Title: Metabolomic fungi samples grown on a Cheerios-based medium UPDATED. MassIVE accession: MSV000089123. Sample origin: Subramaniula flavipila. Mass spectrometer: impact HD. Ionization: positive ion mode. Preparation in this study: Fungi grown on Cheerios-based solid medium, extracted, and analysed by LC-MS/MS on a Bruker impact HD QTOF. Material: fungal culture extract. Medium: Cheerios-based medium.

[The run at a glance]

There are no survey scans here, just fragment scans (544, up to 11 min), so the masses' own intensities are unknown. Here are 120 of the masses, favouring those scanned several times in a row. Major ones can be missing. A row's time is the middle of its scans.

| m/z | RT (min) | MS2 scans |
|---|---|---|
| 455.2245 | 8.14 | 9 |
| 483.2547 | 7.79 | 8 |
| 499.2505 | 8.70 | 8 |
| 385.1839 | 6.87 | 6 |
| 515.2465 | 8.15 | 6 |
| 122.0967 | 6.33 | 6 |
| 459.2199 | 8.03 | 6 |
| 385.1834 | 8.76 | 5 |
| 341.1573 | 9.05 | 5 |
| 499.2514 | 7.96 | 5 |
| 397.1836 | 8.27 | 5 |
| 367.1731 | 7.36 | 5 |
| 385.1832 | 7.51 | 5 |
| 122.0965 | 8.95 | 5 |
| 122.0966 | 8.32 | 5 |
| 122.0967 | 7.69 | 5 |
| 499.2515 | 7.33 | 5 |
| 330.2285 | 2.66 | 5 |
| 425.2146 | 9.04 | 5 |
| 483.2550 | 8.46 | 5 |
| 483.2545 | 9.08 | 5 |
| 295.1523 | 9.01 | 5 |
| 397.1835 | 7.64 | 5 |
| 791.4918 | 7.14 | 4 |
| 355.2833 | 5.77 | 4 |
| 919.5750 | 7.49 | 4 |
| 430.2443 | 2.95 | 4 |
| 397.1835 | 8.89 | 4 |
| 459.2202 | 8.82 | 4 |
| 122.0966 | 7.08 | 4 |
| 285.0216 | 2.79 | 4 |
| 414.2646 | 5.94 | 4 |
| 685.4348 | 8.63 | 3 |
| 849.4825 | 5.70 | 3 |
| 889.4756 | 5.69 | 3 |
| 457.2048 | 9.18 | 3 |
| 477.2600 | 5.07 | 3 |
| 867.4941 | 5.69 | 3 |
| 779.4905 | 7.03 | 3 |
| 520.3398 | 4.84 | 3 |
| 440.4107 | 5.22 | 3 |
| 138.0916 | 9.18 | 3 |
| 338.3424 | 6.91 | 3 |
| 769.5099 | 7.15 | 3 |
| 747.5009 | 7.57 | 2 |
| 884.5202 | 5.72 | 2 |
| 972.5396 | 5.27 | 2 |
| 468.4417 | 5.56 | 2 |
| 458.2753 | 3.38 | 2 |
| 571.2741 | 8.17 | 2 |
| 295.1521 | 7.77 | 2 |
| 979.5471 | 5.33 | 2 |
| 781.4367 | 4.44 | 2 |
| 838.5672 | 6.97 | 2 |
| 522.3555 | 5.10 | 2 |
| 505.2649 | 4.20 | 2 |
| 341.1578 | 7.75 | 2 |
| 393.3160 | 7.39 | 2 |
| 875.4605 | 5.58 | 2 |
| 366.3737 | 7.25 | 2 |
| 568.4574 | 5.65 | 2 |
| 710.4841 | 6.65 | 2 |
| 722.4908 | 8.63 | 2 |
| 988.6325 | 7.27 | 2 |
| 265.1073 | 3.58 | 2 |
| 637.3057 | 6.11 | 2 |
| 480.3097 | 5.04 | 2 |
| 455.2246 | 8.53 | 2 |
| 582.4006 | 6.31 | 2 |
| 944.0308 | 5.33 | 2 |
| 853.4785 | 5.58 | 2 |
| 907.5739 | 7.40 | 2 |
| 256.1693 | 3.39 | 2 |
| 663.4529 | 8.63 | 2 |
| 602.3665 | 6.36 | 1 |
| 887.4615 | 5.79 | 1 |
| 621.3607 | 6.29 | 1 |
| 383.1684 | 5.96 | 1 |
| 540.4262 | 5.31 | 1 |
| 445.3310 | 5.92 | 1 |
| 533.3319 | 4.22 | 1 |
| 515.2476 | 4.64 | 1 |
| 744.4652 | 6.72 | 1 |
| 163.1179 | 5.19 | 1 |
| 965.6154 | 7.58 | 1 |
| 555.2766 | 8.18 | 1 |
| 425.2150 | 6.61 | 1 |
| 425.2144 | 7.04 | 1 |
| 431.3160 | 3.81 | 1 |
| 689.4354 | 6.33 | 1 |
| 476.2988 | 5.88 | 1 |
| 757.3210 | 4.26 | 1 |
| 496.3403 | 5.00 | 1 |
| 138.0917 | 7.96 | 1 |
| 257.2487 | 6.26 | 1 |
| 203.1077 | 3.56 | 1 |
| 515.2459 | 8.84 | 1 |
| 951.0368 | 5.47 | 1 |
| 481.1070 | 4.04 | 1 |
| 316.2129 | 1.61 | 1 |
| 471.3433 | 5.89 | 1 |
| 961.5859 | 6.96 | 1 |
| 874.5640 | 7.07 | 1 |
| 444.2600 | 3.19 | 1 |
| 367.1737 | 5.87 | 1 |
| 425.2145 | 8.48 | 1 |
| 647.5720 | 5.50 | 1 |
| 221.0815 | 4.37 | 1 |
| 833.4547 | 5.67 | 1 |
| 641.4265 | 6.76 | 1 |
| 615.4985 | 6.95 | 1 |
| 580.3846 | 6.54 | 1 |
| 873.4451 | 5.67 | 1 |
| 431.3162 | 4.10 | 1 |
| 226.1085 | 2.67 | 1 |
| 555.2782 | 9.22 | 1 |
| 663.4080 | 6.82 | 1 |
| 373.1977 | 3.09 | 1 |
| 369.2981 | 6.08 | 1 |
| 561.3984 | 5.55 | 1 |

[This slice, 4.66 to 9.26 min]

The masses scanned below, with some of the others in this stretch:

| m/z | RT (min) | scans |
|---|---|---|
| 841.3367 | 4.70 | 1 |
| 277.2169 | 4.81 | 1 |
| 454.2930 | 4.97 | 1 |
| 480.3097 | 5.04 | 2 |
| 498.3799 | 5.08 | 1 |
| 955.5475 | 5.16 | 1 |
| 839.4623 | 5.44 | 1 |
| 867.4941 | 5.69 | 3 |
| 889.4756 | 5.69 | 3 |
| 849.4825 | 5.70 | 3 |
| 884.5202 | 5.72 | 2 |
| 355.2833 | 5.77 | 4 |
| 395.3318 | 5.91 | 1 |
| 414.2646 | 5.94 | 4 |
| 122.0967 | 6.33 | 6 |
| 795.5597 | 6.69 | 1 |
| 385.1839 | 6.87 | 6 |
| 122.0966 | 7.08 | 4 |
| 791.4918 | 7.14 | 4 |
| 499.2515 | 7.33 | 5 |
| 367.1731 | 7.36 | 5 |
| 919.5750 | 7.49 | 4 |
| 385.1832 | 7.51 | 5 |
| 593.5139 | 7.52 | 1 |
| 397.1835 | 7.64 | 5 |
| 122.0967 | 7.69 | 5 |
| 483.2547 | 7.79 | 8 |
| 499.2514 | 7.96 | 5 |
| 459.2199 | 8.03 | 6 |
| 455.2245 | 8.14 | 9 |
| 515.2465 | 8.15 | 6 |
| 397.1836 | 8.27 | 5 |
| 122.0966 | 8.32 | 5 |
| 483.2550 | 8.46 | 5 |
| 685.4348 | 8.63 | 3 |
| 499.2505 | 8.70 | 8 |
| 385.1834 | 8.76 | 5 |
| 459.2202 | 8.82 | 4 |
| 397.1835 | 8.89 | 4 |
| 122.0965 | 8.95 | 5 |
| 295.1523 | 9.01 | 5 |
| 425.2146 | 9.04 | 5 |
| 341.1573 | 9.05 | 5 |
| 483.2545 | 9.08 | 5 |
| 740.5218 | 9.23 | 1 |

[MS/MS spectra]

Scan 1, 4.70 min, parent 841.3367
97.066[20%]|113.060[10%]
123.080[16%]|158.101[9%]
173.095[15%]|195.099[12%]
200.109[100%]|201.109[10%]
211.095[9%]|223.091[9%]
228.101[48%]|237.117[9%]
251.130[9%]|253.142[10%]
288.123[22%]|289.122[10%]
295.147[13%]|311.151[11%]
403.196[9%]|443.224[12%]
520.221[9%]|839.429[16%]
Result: Fragments with one fitting formula: 97.066 C6H9O+.

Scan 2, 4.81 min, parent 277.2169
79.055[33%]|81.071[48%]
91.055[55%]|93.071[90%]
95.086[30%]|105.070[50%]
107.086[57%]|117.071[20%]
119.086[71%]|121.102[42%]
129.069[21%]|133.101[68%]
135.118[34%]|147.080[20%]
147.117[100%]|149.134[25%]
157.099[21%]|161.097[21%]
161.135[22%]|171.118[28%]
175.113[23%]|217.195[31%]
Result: Composition C18H29O2+; not identified further. Confidence 1.00.
Fragment ions: 217.195 C16H25+ (C2H4O2 lost); 175.113 C12H15O+; 161.097 C11H13O+; 149.134 C11H17+; 147.117 C11H15+; 147.080 C10H11O+; 135.118 C10H15+; 133.101 C10H13+; 121.102 C9H13+; 119.086 C9H11+; 117.071 C9H9+; 107.086 C8H11+; 105.070 C8H9+; 95.086 C7H11+; 93.071 C7H9+; 91.055 C7H7+; 81.071 C6H9+; 79.055 C6H7+

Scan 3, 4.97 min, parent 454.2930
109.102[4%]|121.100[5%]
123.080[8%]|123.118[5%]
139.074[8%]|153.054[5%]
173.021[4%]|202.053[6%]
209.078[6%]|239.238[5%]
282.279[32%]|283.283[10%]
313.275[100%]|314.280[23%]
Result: Lipid: LPE 16:0 (C21H44NO7P, [M+H]+). Branching and the place of the chain on the backbone are not determined.
Fragment ions: 313.275 C19H37O3+; 282.279 C18H36NO+; 239.238 C16H31O+; 173.021 C3H10O6P+; 153.054 C8H9O3+; 123.118 C9H15+; 109.102 C8H13+

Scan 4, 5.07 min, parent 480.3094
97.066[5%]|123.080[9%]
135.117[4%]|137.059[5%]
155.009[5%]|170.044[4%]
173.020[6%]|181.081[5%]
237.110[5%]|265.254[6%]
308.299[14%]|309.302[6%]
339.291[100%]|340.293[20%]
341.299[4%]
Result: LPE 18:1, C23H46NO7P, [M+H]+; lysophosphatidylethanolamine by its class-specific fragments. The chain is known only by its carbons and double bonds.
Fragment ions: 339.291 C21H39O3+; 265.254 C18H33O+; 170.044 C7H8NO4+; 135.117 C10H15+; 97.066 C6H9O+

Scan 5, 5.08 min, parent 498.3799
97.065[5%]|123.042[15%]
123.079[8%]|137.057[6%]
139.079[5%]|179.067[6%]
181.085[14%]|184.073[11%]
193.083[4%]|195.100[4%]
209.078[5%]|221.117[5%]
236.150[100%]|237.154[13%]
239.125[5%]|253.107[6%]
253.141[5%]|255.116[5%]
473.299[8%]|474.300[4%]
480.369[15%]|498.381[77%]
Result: Lipid: LDGTS 18:2 (C28H51NO6, [M+H]+).
Fragment ions: 498.381 C28H52NO6+ precursor; 480.369 C28H50NO5+ (H2O lost); 253.107 C13H17O5+; 236.150 C10H22NO5+; 221.117 C13H17O3+; 97.065 C6H9O+

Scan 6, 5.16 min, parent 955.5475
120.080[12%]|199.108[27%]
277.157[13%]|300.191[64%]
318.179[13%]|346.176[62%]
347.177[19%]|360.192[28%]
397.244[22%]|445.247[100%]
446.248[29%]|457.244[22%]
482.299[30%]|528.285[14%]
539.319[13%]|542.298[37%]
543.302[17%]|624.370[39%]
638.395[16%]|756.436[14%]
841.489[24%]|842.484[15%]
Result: No confident match or formula.

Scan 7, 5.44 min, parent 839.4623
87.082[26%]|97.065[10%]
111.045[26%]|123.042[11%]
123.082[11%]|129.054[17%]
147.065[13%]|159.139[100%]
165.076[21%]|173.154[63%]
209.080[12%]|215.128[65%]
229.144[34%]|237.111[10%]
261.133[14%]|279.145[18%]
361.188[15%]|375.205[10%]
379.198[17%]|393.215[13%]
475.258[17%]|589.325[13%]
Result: Fragments with one fitting formula: 87.082 C5H11O+.

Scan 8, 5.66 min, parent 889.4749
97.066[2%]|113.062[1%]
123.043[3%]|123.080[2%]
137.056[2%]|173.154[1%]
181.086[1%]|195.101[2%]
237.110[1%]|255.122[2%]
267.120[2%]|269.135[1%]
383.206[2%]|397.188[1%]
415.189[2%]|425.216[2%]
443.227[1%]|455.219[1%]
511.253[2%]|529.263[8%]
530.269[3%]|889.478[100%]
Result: Ion C42H74NaO18+, likely [M+Na]+ of C42H74O18; structure open. Confidence 0.91. Likely class: Peptidomimetics. Another ion of the same compound would help confirm this.
Fragment ions: 889.478 C42H74NaO18+ precursor; 397.188 C20H29O8+; 267.120 C12H20NaO5+; 173.154 C10H21O2+; 97.066 C6H9O+

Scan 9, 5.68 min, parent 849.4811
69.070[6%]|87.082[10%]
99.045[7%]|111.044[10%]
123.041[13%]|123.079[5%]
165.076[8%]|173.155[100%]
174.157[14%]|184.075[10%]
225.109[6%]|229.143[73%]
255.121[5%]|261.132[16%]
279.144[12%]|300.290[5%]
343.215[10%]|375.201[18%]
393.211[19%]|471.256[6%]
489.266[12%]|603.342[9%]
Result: Ion formula probably C42H73O17+. Another ion of the same compound would help confirm this. Confidence 0.61.
Fragment ions: 603.342 C30H51O12+; 393.211 C18H33O9+; 375.201 C18H31O8+; 343.215 C18H31O6+; 279.144 C12H23O7+; 229.143 C12H21O4+; 173.155 C10H21O2+; 165.076 C6H13O5+; 111.044 C6H7O2+; 99.045 C5H7O2+; 87.082 C5H11O+; 69.070 C5H9+

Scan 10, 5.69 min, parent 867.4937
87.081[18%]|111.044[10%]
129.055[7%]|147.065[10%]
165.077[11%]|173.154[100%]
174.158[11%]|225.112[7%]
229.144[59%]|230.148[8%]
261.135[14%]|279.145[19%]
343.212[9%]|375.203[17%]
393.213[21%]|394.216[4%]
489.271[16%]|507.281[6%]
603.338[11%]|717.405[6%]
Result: Comes out with scan 8, and the two masses fit one molecule, C42H74O18, as [M+Na]+ there and [M+H]+ here. The ion is then C42H75O18+.
Candidates for C42H74O18 [M+H]+, with the chance of each: CCC(C)C(O)C(=O)OC(C(=O)OC(C(=O)OCC(O)C(O)C(O)C(O)COC(=O)C(OC(=O)C(OC(=O)C(O)C(C)CC)C(C)CC)C(C)CC)C(C)CC)C(C)CC (24%); CCC(C)C(O)C(=O)OC(C(=O)OC(C(=O)OC(C(=O)OC(C(=O)OC(C(=O)OCC(O)C(O)C(O)C(O)CO)C(C)CC)C(C)CC)C(C)CC)C(C)CC)C(C)CC (in silico) (9%); other (67%)
Fragment ions: 717.405 C36H61O14+; 603.338 C30H51O12+; 507.281 C24H43O11+; 489.271 C24H41O10+; 393.213 C18H33O9+; 375.203 C18H31O8+; 343.212 C18H31O6+; 279.145 C12H23O7+; 261.135 C12H21O6+; 229.144 C12H21O4+; 225.112 C12H17O4+; 173.154 C10H21O2+; 165.077 C6H13O5+; 147.065 C6H11O4+; 129.055 C6H9O3+; 111.044 C6H7O2+; 87.081 C5H11O+

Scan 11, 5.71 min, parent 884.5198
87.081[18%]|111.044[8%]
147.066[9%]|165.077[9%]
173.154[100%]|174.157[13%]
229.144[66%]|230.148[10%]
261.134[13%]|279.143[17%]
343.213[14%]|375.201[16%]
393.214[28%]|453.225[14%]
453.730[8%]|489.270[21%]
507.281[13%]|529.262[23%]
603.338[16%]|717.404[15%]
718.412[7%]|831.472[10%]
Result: Comes out with scan 8, and the two masses fit one molecule, C42H74O18, as [M+Na]+ there and [M+NH4]+ here. Tentatively CCC(C)C(O)C(=O)OC(C(=O)OC(C(=O)OCC(O)C(O)C(O)C(O)COC(=O)C(OC(=O)C(OC(=O)C(O)C(C)CC)C(C)CC)C(C)CC)C(C)CC)C(C)CC or a related isomer (C42H74O18, [M+NH4]+). Confidence 0.52. Likely class: Peptidomimetics.
Candidates for C42H74O18 [M+NH4]+, with the chance of each: CCC(C)C(O)C(=O)OC(C(=O)OC(C(=O)OCC(O)C(O)C(O)C(O)COC(=O)C(OC(=O)C(OC(=O)C(O)C(C)CC)C(C)CC)C(C)CC)C(C)CC)C(C)CC (15%); CCC(C)C(O)C(=O)OC(C(=O)OC(C(=O)OC(C(=O)OC(C(=O)OC(C(=O)OCC(O)C(O)C(O)C(O)CO)C(C)CC)C(C)CC)C(C)CC)C(C)CC)C(C)CC (in silico) (5%); other (80%)
Fragment ions: 831.472 C42H71O16+ (2 H2O + NH3 lost); 603.338 C30H51O12+; 507.281 C24H43O11+; 489.270 C24H41O10+; 453.225 C34H29O+; 393.214 C18H33O9+; 375.201 C18H31O8+; 343.213 C18H31O6+; 279.143 C12H23O7+; 261.134 C12H21O6+; 229.144 C12H21O4+; 173.154 C10H21O2+; 165.077 C6H13O5+; 147.066 C6H11O4+; 111.044 C6H7O2+; 87.081 C5H11O+

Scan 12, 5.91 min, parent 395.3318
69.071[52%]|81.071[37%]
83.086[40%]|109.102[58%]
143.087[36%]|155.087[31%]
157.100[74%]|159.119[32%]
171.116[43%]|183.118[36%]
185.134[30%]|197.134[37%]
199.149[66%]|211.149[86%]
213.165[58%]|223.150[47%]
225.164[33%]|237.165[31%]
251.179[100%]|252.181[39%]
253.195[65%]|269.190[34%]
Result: Composition C28H43O+; not identified further. Confidence 1.00. Likely class: Steroids and steroid derivatives.
Candidates, with the chance of each: Cerevisterol, CC(C)C(C)C=CC(C)C1CCC2C3=CC(O)C4(O)CC(O)CCC4(C)C3CCC21C as [M+H-2H2O]+ (20%); ergosta-5,7,22,24(28)-tetraen-3beta-ol, C=C(C=CC(C)C1CCC2C3=CC=C4CC(O)CCC4(C)C3CCC21C)C(C)C as [M+H]+ (14%); 2beta,3beta,12alpha-trihydroxyergosta-7,22-diene, CC(C)C(C)C=CC(C)C1CCC2C3=CCC4CC(O)C(O)CC4(C)C3CC(O)C21C as [M+H-2H2O]+ (6%); other (60%)
Fragment ions: 269.190 C19H25O+; 253.195 C19H25+; 251.179 C19H23+; 237.165 C18H21+; 225.164 C17H21+; 223.150 C17H19+; 213.165 C16H21+; 211.149 C16H19+; 199.149 C15H19+; 197.134 C15H17+; 185.134 C14H17+; 183.118 C14H15+; 143.087 C11H11+; 109.102 C8H13+; 83.086 C6H11+; 81.071 C6H9+; 69.071 C5H9+

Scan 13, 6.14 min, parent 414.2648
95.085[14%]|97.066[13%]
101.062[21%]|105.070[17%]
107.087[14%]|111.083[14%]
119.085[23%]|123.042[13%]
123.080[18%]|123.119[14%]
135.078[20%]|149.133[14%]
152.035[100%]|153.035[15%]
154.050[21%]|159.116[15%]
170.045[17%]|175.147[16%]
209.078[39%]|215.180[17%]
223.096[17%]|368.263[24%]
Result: Ion formula probably C25H36NO4+. Confidence 0.84.
Candidates for C25H32O4 [M+NH4]+, with the chance of each: Melengestrol acetate, C=C1CC2C3C=C(C)C4=CC(=O)CCC4(C)C3CCC2(C)C1(OC(C)=O)C(C)=O (26%); other (74%)
Fragment ions: 223.096 C12H15O4+; 215.180 C16H23+; 175.147 C13H19+; 170.045 C7H8NO4+; 159.116 C12H15+; 154.050 C7H8NO3+; 152.035 C7H6NO3+; 149.133 C11H17+; 107.087 C8H11+; 105.070 C8H9+; 97.066 C6H9O+; 95.085 C7H11+

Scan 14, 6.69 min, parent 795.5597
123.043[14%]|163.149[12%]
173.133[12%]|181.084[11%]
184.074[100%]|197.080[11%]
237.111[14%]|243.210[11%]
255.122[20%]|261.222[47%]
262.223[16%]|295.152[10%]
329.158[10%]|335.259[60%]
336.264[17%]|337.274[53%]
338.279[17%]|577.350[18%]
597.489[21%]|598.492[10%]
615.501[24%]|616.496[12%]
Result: Losses from the precursor: C6H12O6 to 615.501. Fragments with one fitting formula: 173.133 C13H17+, 163.149 C12H19+.

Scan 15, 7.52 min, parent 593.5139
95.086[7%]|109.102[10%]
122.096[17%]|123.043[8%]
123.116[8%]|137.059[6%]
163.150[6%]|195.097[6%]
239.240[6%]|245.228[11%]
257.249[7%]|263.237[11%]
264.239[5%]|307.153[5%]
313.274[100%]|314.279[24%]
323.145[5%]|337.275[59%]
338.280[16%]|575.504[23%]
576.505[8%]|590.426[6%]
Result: Ion C37H69O5+, likely [M+H]+ of C37H68O5; structure open. Confidence 0.96. Likely class: Glycerolipids.
Fragment ions: 575.504 C37H67O4+ (H2O lost); 337.275 C21H37O3+; 313.274 C19H37O3+; 263.237 C18H31O+; 257.249 C16H33O2+; 245.228 C18H29+; 109.102 C8H13+; 95.086 C7H11+

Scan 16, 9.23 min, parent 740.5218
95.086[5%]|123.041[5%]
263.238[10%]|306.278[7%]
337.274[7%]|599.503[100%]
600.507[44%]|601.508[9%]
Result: [M+H]+ of PE 36:4, C41H74NO8P (rule-based lipid annotation). Only the total of carbons and double bonds is known.
Fragment ions: 599.503 C39H67O4+; 337.274 C21H37O3+; 306.278 C20H36NO+; 263.238 C18H31O+; 95.086 C7H11+

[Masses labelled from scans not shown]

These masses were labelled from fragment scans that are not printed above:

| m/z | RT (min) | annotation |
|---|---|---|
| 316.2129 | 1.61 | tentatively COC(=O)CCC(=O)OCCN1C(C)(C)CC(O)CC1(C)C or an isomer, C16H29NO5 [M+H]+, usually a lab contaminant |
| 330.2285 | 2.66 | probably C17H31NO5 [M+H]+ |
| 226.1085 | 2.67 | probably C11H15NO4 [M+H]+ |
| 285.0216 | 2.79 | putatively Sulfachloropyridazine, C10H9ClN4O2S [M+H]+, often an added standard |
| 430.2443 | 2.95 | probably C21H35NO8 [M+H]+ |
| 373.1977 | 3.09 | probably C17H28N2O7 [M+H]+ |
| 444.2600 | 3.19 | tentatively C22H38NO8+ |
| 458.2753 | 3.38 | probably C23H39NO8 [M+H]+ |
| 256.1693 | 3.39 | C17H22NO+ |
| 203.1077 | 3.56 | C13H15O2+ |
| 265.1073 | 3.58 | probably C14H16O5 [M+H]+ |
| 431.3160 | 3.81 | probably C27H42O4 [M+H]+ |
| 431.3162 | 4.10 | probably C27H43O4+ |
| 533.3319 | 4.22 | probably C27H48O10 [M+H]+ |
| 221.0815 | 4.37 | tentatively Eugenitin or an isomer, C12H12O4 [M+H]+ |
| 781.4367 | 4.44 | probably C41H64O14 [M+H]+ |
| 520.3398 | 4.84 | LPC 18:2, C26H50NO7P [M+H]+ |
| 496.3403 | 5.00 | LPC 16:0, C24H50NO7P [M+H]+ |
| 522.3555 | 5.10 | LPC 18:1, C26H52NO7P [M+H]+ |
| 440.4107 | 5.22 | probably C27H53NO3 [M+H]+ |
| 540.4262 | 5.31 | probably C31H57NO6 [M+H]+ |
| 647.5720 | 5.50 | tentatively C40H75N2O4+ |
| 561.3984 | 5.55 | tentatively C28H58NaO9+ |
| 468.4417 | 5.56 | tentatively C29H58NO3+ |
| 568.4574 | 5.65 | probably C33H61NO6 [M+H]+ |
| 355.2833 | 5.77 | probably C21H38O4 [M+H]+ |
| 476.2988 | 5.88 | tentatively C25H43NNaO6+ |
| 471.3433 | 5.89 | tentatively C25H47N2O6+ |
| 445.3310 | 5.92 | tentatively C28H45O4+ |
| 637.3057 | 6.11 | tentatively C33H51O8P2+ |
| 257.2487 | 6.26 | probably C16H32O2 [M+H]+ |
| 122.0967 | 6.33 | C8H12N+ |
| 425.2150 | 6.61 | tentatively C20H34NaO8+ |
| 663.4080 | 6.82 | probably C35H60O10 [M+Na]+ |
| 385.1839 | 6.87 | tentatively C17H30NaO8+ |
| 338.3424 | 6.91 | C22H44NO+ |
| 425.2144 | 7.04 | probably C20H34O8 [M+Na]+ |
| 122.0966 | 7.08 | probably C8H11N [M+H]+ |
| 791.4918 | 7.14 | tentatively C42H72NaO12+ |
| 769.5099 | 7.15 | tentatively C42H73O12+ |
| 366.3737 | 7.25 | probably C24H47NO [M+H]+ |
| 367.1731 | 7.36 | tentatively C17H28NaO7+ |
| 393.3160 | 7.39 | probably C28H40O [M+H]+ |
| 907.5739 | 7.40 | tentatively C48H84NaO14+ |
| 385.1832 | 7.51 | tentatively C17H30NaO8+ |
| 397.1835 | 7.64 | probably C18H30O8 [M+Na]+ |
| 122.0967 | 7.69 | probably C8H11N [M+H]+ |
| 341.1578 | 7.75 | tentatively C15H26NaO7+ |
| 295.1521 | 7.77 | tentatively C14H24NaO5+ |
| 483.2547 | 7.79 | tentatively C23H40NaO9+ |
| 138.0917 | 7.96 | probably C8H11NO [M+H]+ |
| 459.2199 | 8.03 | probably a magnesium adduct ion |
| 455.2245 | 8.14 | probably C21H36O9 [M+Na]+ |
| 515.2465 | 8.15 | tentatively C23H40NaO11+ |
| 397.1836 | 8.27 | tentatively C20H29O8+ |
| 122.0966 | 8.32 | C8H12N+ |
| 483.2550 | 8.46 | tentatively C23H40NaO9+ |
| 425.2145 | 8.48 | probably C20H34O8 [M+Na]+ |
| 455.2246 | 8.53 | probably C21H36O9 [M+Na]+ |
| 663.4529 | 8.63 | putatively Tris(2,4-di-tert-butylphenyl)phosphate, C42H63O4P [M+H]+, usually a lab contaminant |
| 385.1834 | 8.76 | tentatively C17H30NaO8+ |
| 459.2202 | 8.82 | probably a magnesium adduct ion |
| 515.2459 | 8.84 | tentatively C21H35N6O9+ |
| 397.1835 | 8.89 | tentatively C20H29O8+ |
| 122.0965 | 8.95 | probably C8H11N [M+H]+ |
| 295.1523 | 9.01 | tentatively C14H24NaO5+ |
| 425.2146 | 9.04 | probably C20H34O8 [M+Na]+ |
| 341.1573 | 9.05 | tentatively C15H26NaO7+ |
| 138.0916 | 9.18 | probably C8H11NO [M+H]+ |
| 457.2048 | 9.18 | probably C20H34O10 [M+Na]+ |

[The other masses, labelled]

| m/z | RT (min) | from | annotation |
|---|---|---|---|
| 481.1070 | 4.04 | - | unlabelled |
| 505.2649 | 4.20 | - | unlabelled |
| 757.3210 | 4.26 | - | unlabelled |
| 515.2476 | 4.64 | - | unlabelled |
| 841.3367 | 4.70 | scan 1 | unlabelled |
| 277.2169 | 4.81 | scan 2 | C18H29O2+ |
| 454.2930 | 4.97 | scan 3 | LPE 16:0, C21H44NO7P [M+H]+ |
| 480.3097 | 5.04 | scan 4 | LPE 18:1, C23H46NO7P [M+H]+ |
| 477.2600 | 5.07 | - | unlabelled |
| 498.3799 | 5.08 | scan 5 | LDGTS 18:2, C28H51NO6 [M+H]+ |
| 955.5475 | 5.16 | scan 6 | unlabelled |
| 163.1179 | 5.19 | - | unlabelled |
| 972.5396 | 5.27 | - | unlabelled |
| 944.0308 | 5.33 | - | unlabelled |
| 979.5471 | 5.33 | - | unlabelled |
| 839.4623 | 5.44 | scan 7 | unlabelled |
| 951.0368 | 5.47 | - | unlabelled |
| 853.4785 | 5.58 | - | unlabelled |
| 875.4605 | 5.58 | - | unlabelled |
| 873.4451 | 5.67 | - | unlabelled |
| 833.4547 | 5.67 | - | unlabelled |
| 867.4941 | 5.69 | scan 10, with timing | probably [M+H]+ of the molecule that gives 884.5202 (C42H74O18) |
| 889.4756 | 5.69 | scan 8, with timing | probably [M+Na]+ of the molecule that gives 884.5202 (C42H74O18) |
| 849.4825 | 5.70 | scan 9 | tentatively C42H73O17+ |
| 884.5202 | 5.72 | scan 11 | tentatively CCC(C)C(O)C(=O)OC(C(=O)OC(C(=O)OCC(O)C(O)C(O)C(O)COC(=O)C(OC(=O)C(OC(=O)C(O)C(C)CC)C(C)CC)C(C)CC)C(C)CC)C(C)CC or an isomer, C42H74O18 [M+NH4]+ |
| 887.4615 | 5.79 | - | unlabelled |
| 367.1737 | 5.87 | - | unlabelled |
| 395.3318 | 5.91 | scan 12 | C28H43O+ |
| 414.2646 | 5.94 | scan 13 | tentatively C25H36NO4+ |
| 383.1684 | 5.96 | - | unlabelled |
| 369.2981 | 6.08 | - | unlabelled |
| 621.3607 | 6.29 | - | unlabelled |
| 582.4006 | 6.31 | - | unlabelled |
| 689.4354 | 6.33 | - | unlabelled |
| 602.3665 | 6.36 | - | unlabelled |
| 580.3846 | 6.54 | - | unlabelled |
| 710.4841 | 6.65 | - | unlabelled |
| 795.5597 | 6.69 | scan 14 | unlabelled |
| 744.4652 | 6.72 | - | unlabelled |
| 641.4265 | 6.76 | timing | probably [M+H]+ of the molecule that gives 663.4080 (C35H60O10) |
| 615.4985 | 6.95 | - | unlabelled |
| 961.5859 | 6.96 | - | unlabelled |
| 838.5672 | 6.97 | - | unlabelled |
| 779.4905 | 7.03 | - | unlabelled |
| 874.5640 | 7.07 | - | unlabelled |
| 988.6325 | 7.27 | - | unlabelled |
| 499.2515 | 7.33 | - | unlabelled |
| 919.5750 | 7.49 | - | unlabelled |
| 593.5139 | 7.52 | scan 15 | probably C37H68O5 [M+H]+ |
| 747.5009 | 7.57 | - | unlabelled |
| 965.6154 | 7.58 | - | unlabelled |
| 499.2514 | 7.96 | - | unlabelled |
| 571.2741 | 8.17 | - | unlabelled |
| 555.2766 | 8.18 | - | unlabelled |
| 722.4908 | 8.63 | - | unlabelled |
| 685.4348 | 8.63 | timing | probably [M+Na]+ of the molecule that gives 663.4529 (putatively Tris(2,4-di-tert-butylphenyl)phosphate), usually a lab contaminant |
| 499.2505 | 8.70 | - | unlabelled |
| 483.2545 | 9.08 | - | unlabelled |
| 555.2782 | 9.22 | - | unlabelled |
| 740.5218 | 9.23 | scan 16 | PE 36:4, C41H74NO8P [M+H]+ |

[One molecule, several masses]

- At 5.72 min, 3 masses probably come from one molecule, tentatively CCC(C)C(O)C(=O)OC(C(=O)OC(C(=O)OCC(O)C(O)C(O)C(O)COC(=O)C(OC(=O)C(OC(=O)C(O)C(C)CC)C(C)CC)C(C)CC)C(C)CC)C(C)CC or an isomer (C42H74O18): 884.5202 [M+NH4]+, 867.4941 [M+H]+ and 889.4756 [M+Na]+.
- At 6.82 min, 2 masses probably come from one molecule, C35H60O10: 663.4080 [M+Na]+ and 641.4265 [M+H]+.
- At 8.63 min, 2 masses probably come from one molecule, putatively Tris(2,4-di-tert-butylphenyl)phosphate (C42H63O4P), usually a lab contaminant: 663.4529 [M+H]+ and 685.4348 [M+Na]+.